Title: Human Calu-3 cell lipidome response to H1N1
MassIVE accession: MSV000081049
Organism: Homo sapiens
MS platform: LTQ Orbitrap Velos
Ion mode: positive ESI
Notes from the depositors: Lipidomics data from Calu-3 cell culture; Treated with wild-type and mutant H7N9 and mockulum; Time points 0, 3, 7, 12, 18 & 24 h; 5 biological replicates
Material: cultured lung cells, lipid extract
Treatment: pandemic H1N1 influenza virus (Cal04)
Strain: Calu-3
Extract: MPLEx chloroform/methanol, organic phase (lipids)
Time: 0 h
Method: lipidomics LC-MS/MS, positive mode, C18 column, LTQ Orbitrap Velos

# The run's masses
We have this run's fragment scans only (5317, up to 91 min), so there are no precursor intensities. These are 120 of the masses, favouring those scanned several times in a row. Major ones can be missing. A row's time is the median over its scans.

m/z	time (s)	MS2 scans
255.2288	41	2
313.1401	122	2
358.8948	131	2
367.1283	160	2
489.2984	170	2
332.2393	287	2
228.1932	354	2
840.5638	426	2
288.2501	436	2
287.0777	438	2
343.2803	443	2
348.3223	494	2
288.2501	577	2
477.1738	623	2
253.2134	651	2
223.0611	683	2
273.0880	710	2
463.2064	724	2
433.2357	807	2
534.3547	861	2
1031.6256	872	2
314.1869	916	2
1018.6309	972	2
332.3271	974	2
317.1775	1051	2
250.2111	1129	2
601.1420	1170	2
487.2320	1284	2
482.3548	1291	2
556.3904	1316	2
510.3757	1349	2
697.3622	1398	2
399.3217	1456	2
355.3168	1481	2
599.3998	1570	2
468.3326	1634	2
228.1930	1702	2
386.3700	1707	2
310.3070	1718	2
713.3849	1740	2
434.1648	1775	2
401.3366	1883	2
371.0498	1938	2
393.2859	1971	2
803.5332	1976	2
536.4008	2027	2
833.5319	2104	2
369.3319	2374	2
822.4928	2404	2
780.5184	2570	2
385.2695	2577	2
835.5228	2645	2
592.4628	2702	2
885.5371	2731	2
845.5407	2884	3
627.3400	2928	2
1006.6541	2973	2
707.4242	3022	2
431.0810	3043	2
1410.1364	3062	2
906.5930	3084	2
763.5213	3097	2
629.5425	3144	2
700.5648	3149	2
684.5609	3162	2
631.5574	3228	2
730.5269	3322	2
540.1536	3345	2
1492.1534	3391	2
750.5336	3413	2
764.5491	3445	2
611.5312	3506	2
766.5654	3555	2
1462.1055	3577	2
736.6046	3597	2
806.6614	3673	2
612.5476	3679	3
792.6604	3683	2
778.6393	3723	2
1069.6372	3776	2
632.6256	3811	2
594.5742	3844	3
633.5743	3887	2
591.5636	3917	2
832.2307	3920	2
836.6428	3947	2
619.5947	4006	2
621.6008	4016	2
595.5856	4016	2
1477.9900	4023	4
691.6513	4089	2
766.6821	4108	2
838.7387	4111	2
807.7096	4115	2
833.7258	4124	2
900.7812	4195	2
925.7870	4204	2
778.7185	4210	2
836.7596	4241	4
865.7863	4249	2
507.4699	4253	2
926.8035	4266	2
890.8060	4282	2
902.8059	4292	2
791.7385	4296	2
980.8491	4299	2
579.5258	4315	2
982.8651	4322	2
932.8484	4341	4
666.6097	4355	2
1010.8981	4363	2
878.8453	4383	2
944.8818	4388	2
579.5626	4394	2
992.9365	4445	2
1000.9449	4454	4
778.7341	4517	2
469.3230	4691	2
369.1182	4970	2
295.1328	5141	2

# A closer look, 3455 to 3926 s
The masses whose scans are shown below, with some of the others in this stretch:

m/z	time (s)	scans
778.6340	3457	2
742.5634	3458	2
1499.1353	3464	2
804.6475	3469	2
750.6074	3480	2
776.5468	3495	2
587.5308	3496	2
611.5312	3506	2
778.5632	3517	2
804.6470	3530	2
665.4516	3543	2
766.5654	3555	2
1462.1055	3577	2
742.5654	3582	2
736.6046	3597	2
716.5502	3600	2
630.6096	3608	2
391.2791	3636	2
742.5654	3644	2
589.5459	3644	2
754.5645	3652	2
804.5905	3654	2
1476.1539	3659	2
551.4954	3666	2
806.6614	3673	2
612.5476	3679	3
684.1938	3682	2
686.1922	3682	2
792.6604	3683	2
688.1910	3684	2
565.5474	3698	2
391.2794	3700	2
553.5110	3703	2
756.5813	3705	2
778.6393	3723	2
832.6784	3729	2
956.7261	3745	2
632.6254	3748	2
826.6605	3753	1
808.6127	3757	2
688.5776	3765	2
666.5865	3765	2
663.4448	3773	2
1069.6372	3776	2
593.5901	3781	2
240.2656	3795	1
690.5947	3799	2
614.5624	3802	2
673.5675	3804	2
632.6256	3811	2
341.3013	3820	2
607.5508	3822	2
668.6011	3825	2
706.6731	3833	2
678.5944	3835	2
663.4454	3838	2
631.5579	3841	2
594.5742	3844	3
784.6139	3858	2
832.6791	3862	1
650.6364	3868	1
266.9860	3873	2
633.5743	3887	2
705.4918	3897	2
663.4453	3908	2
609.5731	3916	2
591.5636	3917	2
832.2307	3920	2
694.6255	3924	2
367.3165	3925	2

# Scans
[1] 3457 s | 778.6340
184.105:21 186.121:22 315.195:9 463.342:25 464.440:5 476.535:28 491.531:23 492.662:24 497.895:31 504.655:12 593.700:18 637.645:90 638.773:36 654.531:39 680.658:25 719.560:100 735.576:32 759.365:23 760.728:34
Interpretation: Mass differences fit C3H9N to 719.560, H3PO4 to 680.658. Formula: undetermined. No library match.

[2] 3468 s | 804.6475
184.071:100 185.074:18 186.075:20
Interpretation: Composition C45H91NO8P+; not identified further.

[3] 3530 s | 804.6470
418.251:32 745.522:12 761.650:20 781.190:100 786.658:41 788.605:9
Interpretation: Ion formula probably C45H91NO8P+. A better scan would help confirm this.

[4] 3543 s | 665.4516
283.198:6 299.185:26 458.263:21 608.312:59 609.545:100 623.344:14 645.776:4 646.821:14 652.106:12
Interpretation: Ion formula probably C42H64O4P+. What was isolated is the M+2 isotope of that ion.

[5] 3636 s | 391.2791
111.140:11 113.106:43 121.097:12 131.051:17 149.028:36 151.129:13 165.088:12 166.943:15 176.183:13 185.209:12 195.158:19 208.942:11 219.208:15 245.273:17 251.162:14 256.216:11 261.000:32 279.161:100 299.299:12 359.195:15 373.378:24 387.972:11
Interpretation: Small ions: 121.097 C4H13N2O2+. Formula: undetermined. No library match.

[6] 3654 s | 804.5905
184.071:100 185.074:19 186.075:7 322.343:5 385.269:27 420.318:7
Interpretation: Composition C47H83NO7P+; not identified further. A better scan would help confirm this.

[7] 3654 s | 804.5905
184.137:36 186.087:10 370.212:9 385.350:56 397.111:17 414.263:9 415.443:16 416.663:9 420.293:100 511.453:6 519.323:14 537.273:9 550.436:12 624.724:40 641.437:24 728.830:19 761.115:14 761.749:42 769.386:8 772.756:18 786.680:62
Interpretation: Composition C47H83NO7P+; not identified further. A better scan would help confirm this.

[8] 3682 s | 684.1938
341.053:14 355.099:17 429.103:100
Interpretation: Likely siloxane background ion. A better scan would help confirm this. (p = 0.93)

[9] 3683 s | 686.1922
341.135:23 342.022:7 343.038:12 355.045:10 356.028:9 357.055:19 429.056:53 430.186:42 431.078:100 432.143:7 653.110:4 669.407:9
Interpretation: Ion formula probably C29H36NO18+. A better scan would help confirm this. (p = 0.80).
Peak formulas, by exact mass:
- 355.045 C18H11O8+
- 429.056 C16H15NO13+•
- 430.186 C23H28NO7+

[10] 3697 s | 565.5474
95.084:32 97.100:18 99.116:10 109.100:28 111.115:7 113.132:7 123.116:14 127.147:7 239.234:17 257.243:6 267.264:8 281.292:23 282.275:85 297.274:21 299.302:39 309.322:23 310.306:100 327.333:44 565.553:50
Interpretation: Small ions: 127.147 C9H19+, 113.132 C8H17+. Formula: undetermined. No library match.

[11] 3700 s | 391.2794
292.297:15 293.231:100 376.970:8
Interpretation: Ranked ion formulas (unconfirmed): C19H39N2O6+ 0.14. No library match.

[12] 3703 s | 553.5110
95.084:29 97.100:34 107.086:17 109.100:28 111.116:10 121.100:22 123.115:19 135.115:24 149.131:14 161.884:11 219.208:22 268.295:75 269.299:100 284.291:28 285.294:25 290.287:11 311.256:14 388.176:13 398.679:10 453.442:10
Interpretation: Small ions: 111.116 C8H15+, 107.086 C8H11+. Formula: undetermined. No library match.

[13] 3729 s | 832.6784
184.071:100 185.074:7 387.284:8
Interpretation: Ion formula probably C47H95NO8P+.

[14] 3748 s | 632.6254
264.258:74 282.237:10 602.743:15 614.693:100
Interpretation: Ion formula probably C42H80NO2+. What was isolated is the M+2 isotope of that ion.

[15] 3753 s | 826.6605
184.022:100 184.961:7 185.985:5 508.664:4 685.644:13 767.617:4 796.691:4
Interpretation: Ion formula probably C48H91NO7P+. What was isolated is the M+2 isotope of that ion.

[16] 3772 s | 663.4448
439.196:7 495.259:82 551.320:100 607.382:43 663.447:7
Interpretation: Mass differences fit C4H8 to 607.382. Ranked ion formulas (unconfirmed): C38H63O9+ 0.17. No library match.

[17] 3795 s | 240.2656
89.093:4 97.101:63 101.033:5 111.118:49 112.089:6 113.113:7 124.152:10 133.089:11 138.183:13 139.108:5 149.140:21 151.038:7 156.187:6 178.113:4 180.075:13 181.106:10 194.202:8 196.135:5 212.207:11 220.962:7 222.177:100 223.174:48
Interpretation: Formula: undetermined. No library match.

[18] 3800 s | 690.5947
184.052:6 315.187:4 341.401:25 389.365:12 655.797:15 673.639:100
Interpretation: Likely inorganic or metal-containing ion. A better scan would help confirm this. (p = 0.76)

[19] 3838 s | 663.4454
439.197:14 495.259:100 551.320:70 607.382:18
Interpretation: Mass differences fit C4H8 to 607.382. Ranked ion formulas (unconfirmed): C38H63O9+ 0.42. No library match.

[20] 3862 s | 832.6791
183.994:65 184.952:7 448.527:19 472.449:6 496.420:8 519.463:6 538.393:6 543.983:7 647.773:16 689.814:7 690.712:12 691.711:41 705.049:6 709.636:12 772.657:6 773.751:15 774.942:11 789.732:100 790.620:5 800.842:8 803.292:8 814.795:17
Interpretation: Ion formula probably C47H95NO8P+. A better scan would help confirm this.

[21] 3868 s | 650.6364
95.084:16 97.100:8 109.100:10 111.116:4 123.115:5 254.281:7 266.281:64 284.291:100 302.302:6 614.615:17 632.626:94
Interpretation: Mass differences fit H2O to 632.626, 2 H2O to 614.615. Formula: undetermined. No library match.

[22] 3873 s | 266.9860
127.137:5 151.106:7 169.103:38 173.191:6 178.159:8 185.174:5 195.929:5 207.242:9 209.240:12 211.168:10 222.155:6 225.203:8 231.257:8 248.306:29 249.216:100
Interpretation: Likely inorganic or metal-containing ion. A better scan would help confirm this. (p = 0.78)

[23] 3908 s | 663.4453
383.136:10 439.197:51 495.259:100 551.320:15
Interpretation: Ranked ion formulas (unconfirmed): C38H63O9+ 0.53. Top candidate: [M+H]+ of C38H62O9. Assuming C38H63O9+: assigned product ions: 551.320 C30H47O9+, 495.259 C26H39O9+, 439.197 C22H31O9+, 383.136 C18H23O9+. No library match.

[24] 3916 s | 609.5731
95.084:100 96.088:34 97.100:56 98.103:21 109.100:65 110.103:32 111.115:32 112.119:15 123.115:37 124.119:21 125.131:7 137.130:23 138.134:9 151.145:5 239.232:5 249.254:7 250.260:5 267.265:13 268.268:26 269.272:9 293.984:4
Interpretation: Ion formula probably C39H75O4+. What was isolated is the M+2 isotope of that ion.

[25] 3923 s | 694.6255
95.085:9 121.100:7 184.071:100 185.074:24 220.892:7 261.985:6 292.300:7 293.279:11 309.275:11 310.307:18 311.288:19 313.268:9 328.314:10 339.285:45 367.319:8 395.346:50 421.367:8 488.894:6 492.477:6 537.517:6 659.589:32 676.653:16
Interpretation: Mass differences fit H2O + NH3 to 659.589. Small ions: 95.085 C7H11+. Formula: undetermined. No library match.

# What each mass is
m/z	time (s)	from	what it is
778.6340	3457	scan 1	not assigned
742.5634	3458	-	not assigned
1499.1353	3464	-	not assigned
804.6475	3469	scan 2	probably C45H91NO8P+
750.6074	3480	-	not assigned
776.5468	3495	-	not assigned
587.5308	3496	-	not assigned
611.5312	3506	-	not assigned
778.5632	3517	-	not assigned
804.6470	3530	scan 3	tentatively C45H91NO8P+
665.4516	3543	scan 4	perhaps an isotope peak of C42H64O4P+
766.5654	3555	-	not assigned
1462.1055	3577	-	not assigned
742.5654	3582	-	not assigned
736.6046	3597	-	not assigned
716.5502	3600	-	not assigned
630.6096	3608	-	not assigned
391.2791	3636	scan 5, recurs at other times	not assigned (perhaps background, or a peak's tail)
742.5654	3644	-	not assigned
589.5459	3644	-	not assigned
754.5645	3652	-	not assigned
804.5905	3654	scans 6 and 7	probably C47H83NO7P+
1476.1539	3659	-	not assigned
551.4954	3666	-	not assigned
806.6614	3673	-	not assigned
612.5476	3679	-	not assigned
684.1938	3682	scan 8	probably a siloxane background ion
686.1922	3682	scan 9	tentatively C29H36NO18+
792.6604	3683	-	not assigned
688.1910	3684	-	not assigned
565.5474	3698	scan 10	not assigned
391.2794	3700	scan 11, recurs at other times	not assigned (perhaps background, or a peak's tail)
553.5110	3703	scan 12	not assigned
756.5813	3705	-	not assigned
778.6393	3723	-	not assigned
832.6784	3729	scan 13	tentatively C47H95NO8P+
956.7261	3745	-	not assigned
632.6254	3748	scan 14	perhaps an isotope peak of C42H80NO2+
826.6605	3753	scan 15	perhaps an isotope peak of C48H91NO7P+
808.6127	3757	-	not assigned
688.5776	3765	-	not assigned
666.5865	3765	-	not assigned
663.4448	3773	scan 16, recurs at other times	not assigned (perhaps background, or a peak's tail)
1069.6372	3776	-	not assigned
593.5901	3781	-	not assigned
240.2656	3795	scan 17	not assigned
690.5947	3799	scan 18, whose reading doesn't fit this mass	not assigned
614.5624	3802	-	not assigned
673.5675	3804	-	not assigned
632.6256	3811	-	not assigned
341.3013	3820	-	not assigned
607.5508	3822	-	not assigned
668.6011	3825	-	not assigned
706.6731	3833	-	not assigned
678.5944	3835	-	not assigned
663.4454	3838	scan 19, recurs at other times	not assigned (perhaps background, or a peak's tail)
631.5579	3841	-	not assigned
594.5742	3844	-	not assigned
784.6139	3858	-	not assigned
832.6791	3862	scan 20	tentatively C47H95NO8P+
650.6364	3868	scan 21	not assigned
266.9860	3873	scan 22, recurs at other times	probably an inorganic or metal-containing ion (perhaps background, or a peak's tail)
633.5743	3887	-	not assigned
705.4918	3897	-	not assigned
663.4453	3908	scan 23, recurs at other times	not assigned (perhaps background, or a peak's tail)
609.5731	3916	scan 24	perhaps an isotope peak of C39H75O4+
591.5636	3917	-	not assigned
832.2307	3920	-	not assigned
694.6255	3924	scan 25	not assigned
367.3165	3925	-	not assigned